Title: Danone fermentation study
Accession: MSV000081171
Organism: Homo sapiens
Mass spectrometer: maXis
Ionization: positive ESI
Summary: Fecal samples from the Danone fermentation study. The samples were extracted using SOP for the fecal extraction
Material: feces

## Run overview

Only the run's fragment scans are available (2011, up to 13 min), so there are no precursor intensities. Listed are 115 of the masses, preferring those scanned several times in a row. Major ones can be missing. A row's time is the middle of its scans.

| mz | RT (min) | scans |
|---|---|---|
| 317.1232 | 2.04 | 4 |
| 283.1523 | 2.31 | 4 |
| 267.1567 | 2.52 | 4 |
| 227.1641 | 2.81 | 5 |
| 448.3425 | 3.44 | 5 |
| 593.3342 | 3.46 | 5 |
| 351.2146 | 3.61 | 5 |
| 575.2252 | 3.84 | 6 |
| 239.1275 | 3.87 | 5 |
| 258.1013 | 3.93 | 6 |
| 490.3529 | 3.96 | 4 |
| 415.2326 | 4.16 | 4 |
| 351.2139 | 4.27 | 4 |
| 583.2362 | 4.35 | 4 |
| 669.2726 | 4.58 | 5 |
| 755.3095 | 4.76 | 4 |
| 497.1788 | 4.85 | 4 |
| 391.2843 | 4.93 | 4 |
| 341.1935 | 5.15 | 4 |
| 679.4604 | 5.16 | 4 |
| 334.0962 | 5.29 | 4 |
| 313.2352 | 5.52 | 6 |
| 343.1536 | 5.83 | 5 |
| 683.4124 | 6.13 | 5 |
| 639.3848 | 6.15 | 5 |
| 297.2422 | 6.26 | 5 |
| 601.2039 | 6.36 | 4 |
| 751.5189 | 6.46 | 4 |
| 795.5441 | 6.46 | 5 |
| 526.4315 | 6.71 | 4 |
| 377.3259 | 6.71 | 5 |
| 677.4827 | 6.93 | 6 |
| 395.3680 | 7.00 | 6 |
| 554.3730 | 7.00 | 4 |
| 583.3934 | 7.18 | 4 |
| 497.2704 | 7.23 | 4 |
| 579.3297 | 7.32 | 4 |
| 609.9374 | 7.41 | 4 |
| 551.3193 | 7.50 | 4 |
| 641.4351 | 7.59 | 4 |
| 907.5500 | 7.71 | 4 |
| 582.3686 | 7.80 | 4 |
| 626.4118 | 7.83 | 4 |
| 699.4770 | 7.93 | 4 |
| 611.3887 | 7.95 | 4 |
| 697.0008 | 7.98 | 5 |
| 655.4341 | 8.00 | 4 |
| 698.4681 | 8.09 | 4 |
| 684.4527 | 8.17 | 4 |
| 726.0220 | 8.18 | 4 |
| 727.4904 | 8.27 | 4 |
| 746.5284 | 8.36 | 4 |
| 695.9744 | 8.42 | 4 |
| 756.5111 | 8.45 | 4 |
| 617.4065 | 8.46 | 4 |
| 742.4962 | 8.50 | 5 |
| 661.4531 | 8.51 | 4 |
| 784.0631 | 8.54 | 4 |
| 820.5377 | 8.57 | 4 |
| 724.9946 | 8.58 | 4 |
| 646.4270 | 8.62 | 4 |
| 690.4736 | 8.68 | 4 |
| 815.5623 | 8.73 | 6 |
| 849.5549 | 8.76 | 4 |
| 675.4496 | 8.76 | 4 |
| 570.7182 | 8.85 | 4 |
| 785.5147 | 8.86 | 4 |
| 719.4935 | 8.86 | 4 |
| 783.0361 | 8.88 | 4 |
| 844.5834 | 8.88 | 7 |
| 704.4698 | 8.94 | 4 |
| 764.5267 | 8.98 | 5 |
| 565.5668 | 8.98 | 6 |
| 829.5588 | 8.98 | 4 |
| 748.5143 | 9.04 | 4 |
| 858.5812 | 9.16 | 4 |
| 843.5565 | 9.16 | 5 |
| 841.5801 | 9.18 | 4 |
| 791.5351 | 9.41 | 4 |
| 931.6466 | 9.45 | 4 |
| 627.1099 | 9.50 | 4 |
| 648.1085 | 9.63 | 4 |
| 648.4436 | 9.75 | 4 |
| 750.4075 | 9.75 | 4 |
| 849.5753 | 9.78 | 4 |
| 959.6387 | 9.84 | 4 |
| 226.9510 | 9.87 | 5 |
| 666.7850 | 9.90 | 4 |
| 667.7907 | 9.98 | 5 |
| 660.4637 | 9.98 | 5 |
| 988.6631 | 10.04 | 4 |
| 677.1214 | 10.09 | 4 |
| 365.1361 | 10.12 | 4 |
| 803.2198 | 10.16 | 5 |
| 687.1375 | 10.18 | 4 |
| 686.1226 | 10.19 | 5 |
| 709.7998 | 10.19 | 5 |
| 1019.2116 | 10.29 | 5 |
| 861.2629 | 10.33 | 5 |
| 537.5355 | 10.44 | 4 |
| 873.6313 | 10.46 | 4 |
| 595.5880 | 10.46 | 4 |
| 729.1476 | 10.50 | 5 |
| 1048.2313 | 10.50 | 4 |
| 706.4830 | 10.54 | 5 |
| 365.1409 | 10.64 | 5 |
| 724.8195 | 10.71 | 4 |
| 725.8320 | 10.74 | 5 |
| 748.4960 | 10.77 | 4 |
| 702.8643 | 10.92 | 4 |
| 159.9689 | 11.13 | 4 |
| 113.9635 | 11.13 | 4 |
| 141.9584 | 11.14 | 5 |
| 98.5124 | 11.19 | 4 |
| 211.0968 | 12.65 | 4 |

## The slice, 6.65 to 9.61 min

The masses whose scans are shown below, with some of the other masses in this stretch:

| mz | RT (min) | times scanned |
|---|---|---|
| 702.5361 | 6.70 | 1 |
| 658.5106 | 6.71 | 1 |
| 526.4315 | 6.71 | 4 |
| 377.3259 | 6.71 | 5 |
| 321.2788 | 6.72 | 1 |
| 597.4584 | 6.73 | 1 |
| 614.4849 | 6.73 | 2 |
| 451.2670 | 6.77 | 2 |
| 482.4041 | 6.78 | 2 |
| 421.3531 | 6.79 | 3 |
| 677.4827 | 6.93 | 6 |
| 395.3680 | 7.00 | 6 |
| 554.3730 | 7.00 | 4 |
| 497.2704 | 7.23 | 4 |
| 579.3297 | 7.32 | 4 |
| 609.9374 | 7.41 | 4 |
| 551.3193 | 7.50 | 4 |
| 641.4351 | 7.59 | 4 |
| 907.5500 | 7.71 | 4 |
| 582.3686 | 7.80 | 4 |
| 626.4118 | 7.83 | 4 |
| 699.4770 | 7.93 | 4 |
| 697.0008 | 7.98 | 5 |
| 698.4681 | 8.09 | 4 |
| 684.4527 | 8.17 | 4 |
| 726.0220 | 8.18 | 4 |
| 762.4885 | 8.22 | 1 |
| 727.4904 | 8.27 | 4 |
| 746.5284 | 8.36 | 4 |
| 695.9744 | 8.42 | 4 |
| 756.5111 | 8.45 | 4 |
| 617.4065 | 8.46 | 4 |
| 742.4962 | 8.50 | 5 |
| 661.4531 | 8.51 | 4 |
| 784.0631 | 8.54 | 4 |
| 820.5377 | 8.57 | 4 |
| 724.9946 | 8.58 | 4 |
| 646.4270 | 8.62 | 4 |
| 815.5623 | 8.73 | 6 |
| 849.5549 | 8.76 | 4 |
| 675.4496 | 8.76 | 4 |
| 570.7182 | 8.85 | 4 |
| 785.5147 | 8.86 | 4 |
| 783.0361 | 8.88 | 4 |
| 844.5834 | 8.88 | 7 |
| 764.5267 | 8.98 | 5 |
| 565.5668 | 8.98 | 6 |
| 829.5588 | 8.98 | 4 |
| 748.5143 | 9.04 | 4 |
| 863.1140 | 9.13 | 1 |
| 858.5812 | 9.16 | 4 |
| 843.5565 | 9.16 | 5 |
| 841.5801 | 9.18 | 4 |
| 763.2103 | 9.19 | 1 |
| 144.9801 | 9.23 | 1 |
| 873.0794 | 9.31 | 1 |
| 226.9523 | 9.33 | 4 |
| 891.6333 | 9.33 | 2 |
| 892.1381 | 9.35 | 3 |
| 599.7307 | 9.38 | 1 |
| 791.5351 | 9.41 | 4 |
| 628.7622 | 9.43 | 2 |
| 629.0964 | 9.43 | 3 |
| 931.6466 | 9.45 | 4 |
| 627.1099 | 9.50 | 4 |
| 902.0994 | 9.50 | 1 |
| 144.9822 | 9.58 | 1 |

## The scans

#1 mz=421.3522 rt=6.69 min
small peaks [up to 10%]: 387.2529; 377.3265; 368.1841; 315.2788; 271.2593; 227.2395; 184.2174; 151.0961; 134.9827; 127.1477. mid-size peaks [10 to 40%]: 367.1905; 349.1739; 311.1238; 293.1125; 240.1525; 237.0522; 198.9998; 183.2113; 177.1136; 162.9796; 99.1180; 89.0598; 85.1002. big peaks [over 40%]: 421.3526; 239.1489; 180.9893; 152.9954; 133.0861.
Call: Ion C23H49O6+, likely [M+H]+ of C23H48O6; structure open.

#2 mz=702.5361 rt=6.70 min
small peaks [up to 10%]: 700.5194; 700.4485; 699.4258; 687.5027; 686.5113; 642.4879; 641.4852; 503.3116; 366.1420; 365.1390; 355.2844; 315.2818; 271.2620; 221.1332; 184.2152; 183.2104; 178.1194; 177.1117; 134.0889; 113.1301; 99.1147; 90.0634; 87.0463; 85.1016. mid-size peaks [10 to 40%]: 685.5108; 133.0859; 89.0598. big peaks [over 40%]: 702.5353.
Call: Tentatively CCCCCCCCCCCCCOCCOCCOCCOCCOCCOCCOCCOCCOCCOCCOCCO or a related isomer (C35H72O12, [M+NH4]+). Confidence 0.51. Class: Organooxygen compounds.
Ranked candidates for C35H72O12 [M+NH4]+: CCCCCCCCCCCCCOCCOCCOCCOCCOCCOCCOCCOCCOCCOCCOCCO, p=0.41; CC(C)CCCCCCCCCCOCCOCCOCCOCCOCCOCCOCCOCCOCCOCCOCCO, p=0.07; none of these, p=0.52
Peak assignments: 85.1016 = C6H13+; 89.0598 = C4H9O2+; 133.0859 = C6H13O3+; 177.1117 = C8H17O4+; 183.2104 = C13H27+; 221.1332 = C17H17+; 271.2620 = C17H35O2+; 355.2844 = C21H39O4+; 641.4852 = C33H69O11+; 685.5108 = C35H73O12+; 702.5353 = precursor

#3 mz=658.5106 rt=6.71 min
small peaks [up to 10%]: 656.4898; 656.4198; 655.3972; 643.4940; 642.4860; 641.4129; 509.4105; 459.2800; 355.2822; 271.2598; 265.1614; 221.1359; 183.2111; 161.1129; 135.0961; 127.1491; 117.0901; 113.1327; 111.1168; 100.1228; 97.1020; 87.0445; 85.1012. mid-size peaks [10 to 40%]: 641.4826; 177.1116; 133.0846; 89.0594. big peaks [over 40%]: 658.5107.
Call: Tentatively C13-Alcohol-10-ethoxylate, CCCCCCCCCCCCCOCCOCCOCCOCCOCCOCCOCCOCCOCCOCCO or a related isomer (C33H68O11, [M+NH4]+). Confidence 0.52. Class: Organooxygen compounds.
Ranked candidates for C33H68O11 [M+NH4]+: C13-Alcohol-10-ethoxylate, CCCCCCCCCCCCCOCCOCCOCCOCCOCCOCCOCCOCCOCCOCCO, p=0.40; CC(C)CCCCCCCCCCOCCOCCOCCOCCOCCOCCOCCOCCOCCOCCO, p=0.07; none of these, p=0.53
Peak assignments: 85.1012 = C6H13+; 87.0445 = C4H7O2+; 89.0594 = C4H9O2+; 97.1020 = C7H13+; 111.1168 = C8H15+; 113.1327 = C8H17+; 117.0901 = C6H13O2+; 177.1116 = C8H17O4+; 183.2111 = C13H27+; 355.2822 = C21H39O4+; 459.2800 = C20H43O11+; 641.4826 = C33H69O11+; 658.5107 = precursor

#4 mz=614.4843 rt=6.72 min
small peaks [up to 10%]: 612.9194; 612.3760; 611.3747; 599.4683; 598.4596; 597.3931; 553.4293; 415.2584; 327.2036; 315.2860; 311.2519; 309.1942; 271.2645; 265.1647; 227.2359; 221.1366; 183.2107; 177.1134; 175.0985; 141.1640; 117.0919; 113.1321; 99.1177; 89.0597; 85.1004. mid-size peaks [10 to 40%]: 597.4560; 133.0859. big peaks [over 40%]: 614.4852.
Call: Tentatively CCCCCCCCCCCCCOCCOCCOCCOCCOCCOCCOCCOCCOCCO or a related isomer (C31H64O10, [M+NH4]+). Confidence 0.51. Class: Organooxygen compounds.
Ranked candidates for C31H64O10 [M+NH4]+: CCCCCCCCCCCCCOCCOCCOCCOCCOCCOCCOCCOCCOCCO, p=0.37; CC(C)CCCCCCCCCCOCCOCCOCCOCCOCCOCCOCCOCCOCCO, p=0.06; CCCCCCCCCCC(C)COCCOCCOCCOCCOCCOCCOCCOCCOCCO, p=0.04; none of these, p=0.53
Peak assignments: 85.1004 = C6H13+; 89.0597 = C4H9O2+; 99.1177 = C7H15+; 133.0859 = C6H13O3+; 183.2107 = C13H27+; 553.4293 = C29H61O9+; 597.4560 = C31H65O10+; 614.4852 = precursor

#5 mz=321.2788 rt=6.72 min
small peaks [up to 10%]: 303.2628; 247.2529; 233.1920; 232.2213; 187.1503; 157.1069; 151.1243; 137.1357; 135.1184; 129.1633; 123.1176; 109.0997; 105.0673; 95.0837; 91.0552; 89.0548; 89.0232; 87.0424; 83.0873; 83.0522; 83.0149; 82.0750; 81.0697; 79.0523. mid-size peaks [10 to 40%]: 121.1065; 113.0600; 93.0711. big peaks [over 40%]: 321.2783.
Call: The ion is C21H37O2+.

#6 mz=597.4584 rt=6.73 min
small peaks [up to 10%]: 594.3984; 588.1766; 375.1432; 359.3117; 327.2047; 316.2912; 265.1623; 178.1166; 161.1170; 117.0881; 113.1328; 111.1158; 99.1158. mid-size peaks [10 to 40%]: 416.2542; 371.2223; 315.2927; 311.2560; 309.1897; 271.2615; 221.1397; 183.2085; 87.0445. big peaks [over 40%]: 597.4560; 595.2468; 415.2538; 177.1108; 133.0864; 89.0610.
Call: Appears at about the same time as scan 4, and the two masses fit one molecule, C31H64O10, as [M+NH4]+ there and [M+H]+ here. The ion is then C31H65O10+.

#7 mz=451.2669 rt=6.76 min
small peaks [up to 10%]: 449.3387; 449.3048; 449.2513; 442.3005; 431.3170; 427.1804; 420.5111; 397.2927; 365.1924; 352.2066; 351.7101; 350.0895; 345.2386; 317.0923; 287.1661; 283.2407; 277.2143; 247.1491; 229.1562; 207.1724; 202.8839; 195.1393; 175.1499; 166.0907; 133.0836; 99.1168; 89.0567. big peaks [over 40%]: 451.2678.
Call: By mass alone: 99.1168 C7H15+.

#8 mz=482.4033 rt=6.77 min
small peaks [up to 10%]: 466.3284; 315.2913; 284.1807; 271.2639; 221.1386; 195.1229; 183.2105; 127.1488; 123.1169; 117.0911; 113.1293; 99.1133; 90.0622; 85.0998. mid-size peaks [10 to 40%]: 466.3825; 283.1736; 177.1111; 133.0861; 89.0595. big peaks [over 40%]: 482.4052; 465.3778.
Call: Ion C25H56NO7+, likely [M+NH4]+ of C25H52O7; structure open. Confidence 0.89. Class: Organooxygen compounds.
Ranked candidates for C25H52O7 [M+NH4]+: CCCCCCCCCCCCCOCCOCCOCCOCCOCCOCCO, p=0.33; CC(C)CCCCCCCCCCOCCOCCOCCOCCOCCOCCO, p=0.15; none of these, p=0.52
Peak assignments: 183.2105 = C13H27+; 195.1229 = C8H19O5+; 283.1736 = C12H27O7+; 465.3778 = C25H53O7+; 482.4052 = precursor

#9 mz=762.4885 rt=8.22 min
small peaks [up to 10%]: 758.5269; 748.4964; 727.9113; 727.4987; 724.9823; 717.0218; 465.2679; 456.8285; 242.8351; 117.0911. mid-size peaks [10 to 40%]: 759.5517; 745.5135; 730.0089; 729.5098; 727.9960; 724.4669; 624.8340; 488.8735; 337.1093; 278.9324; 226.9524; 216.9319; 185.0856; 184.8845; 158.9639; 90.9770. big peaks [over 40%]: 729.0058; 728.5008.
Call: Mass differences fit H2S to 728.5008. By mass alone: 117.0911 C6H13O2+.

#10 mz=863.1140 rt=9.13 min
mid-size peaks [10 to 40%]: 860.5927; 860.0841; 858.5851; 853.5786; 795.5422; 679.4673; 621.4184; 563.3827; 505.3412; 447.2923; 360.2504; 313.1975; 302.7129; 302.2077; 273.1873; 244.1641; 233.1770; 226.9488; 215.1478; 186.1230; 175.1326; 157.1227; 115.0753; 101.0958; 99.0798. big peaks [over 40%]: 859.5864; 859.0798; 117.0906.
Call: By mass alone: 157.1227 C9H17O2+, 115.0753 C6H11O2+.

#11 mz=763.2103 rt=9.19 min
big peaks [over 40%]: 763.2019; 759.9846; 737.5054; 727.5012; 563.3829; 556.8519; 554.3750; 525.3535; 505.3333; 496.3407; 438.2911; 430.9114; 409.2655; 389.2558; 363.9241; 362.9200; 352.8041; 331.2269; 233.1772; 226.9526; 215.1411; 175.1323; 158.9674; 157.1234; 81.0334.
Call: Tentative composition C33H40NaO19+. This scan alone may not settle the call.

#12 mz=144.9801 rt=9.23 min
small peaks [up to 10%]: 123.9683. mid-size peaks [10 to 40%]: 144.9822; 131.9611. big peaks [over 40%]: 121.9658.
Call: Reads as inorganic or metal-containing ion. Confidence 0.80.

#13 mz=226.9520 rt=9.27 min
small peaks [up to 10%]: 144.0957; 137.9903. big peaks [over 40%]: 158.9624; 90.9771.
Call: Reads as salt cluster ion. Confidence 0.97.

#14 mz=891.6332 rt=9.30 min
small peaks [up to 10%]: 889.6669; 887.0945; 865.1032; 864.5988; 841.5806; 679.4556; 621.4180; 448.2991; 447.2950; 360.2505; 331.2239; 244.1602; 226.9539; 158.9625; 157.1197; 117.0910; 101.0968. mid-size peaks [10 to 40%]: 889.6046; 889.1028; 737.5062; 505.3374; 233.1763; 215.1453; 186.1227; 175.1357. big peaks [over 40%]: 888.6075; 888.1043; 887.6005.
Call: By mass alone: 117.0910 C6H13O2+, 101.0968 C6H13O+.

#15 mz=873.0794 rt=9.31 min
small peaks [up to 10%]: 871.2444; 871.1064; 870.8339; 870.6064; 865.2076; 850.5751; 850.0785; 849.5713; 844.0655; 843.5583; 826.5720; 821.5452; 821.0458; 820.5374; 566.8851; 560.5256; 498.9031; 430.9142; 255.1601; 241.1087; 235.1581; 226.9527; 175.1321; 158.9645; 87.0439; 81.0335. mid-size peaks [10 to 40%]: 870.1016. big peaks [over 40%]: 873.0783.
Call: By mass alone: 87.0439 C4H7O2+, 81.0335 C5H5O+.

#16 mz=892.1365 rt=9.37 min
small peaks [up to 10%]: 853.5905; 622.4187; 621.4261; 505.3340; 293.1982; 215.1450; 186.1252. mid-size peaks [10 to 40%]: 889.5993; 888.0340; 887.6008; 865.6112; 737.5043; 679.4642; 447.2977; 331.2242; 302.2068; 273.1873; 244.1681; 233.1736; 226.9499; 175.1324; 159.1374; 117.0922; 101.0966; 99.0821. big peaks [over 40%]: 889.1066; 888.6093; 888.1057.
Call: By mass alone: 101.0966 C6H13O+.

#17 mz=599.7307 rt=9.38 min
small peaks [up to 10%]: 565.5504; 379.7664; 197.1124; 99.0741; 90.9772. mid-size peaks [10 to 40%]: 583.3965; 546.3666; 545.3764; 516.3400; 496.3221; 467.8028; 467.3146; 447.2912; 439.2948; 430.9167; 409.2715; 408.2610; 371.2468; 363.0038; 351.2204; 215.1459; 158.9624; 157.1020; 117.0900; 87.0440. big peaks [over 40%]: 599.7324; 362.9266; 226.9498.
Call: By mass alone: 87.0440 C4H7O2+.

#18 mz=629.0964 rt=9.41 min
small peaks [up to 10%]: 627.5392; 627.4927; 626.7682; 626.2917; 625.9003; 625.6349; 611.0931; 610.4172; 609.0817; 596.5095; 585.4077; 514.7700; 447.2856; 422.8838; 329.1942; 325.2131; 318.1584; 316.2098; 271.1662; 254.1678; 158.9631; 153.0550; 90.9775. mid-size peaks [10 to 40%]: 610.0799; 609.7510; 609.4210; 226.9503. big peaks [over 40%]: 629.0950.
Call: Reads as inorganic or metal-containing ion. This scan alone may not settle the call. Confidence 0.77.

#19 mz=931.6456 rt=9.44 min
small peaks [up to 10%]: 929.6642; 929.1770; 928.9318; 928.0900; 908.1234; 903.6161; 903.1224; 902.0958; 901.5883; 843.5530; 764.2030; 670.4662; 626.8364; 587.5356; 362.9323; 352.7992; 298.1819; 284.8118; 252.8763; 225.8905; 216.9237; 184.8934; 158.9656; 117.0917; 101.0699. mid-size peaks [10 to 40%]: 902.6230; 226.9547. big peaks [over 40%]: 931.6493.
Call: Mass differences fit C2H4 to 903.6161. By mass alone: 117.0917 C6H13O2+, 101.0699 C4H9N2O+.

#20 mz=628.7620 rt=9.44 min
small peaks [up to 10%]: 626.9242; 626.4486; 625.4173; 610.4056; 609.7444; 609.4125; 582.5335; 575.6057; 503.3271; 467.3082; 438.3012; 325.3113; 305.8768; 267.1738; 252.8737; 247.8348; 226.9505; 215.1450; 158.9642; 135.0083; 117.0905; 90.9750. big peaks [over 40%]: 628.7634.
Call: Reads as inorganic or metal-containing ion. This scan alone may not settle the call. Confidence 0.77.

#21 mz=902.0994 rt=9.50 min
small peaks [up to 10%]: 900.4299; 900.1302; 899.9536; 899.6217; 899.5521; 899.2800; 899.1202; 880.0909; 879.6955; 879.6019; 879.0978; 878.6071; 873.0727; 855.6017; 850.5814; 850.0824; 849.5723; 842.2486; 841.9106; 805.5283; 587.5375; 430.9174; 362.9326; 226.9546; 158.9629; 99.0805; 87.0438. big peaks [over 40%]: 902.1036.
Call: By mass alone: 99.0805 C6H11O+, 87.0438 C4H7O2+.

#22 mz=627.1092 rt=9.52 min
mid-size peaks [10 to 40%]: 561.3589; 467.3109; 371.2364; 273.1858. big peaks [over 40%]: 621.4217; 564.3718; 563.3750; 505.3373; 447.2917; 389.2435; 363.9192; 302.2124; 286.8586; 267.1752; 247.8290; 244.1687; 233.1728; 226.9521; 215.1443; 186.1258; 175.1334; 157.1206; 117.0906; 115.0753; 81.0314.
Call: Tentative composition C20H29N4O15P2+. Confidence 0.58.
Ranked candidates for C20H28N4O15P2 [M+H]+: Cc1cn(C2CC(O)C(COP(=O)(O)OC3CC(n4cc(C)c(=O)[nH]c4=O)OC3COP(=O)(O)O)O2)c(=O)[nH]c1=O, p=0.20; Cc1cn(C2CC(OP(=O)(O)O)C(COP(=O)(O)OC3CC(n4cc(C)c(=O)[nH]c4=O)OC3CO)O2)c(=O)[nH]c1=O, p=0.09; Cc1cn(C2CC(O)C(COP(=O)(O)OC3OC(n4cc(C)c(=O)[nH]c4=O)CC3COP(=O)(O)O)O2)c(=O)[nH]c1=O, p=0.05; Cc1cn(C2CC(O)C(COP(=O)(O)OP(=O)(O)OC3CC(n4cc(C)c(=O)[nH]c4=O)OC3CO)O2)c(=O)[nH]c1=O, p=0.04; none of these, p=0.62
Peak assignments: 81.0314 = C3H3N3+•; 115.0753 = C6H11O2+; 117.0906 = C6H13O2+; 175.1334 = C9H19O3+; 273.1858 = C18H25O2+; 302.2124 = C19H28NO2+; 363.9192 = C4H4N3O13P2+

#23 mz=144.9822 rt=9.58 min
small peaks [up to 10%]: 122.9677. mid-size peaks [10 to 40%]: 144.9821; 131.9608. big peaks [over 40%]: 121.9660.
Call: Reads as inorganic or metal-containing ion. Confidence 0.80.

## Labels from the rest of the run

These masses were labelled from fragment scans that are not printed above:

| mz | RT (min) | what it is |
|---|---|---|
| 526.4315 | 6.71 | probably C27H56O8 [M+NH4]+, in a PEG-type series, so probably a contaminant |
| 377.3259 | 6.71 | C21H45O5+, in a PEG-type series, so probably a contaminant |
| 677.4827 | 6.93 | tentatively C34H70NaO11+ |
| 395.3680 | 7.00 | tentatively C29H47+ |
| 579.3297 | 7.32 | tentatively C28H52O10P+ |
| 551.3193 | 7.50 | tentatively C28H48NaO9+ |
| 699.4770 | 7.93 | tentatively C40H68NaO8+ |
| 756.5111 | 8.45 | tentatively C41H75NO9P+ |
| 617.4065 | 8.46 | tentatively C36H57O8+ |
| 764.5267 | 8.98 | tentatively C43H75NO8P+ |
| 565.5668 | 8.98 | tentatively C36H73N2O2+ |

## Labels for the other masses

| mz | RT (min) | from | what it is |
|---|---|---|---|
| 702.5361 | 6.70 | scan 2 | tentatively CCCCCCCCCCCCCOCCOCCOCCOCCOCCOCCOCCOCCOCCOCCOCCO or an isomer, C35H72O12 [M+NH4]+, usually a lab contaminant |
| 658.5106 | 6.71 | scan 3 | tentatively C13-Alcohol-10-ethoxylate or an isomer, C33H68O11 [M+NH4]+, usually a lab contaminant |
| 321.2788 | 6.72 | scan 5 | probably C21H37O2+ |
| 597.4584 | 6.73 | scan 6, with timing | probably [M+H]+ of the molecule that gives 614.4849 (tentatively CCCCCCCCCCCCCOCCOCCOCCOCCOCCOCCOCCOCCOCCO or an isomer), usually a lab contaminant |
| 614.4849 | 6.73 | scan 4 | tentatively CCCCCCCCCCCCCOCCOCCOCCOCCOCCOCCOCCOCCOCCO or an isomer, C31H64O10 [M+NH4]+, usually a lab contaminant |
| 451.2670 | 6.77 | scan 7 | unknown |
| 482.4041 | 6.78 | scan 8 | probably C25H52O7 [M+NH4]+, in a PEG-type series, so probably a contaminant |
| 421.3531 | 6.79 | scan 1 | probably C23H48O6 [M+H]+, in a PEG-type series, so probably a contaminant |
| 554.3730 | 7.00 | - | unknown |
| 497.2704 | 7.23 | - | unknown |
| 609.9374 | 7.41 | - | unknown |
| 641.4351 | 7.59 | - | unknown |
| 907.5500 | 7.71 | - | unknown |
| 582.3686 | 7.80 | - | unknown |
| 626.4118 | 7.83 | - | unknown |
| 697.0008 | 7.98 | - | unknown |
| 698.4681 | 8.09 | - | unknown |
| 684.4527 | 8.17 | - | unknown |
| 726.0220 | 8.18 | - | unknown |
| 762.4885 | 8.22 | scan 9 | unknown |
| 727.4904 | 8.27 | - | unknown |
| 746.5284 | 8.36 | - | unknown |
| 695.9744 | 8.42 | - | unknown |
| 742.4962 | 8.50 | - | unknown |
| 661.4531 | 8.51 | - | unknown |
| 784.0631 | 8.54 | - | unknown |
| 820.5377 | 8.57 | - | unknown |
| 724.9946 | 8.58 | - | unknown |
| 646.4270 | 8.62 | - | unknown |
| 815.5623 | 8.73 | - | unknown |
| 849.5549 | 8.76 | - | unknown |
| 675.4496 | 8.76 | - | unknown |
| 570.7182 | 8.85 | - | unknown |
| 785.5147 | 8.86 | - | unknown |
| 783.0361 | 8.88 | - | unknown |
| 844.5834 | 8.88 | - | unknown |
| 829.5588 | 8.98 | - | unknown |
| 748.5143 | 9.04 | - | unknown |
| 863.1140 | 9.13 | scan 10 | unknown |
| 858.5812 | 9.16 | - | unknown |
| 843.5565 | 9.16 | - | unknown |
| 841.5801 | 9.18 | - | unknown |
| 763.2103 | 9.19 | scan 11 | tentatively C33H40NaO19+ |
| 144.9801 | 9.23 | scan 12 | probably an inorganic or metal-containing ion |
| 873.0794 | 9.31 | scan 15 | unknown |
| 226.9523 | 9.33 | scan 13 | probably a salt cluster ion |
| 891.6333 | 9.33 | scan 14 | unknown |
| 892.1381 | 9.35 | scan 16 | unknown |
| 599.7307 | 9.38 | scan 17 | unknown |
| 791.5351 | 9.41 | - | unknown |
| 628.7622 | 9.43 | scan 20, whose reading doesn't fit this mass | unknown |
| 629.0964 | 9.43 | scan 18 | probably an inorganic or metal-containing ion |
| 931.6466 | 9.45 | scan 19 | unknown |
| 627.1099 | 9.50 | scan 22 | tentatively C20H29N4O15P2+ |
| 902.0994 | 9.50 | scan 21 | unknown |
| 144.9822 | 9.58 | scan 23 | probably an inorganic or metal-containing ion |

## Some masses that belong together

- At 6.73 min, 2 masses probably come from one molecule, tentatively CCCCCCCCCCCCCOCCOCCOCCOCCOCCOCCOCCOCCOCCO or an isomer (C31H64O10), usually a lab contaminant: 614.4849 [M+NH4]+ and 597.4584 [M+H]+.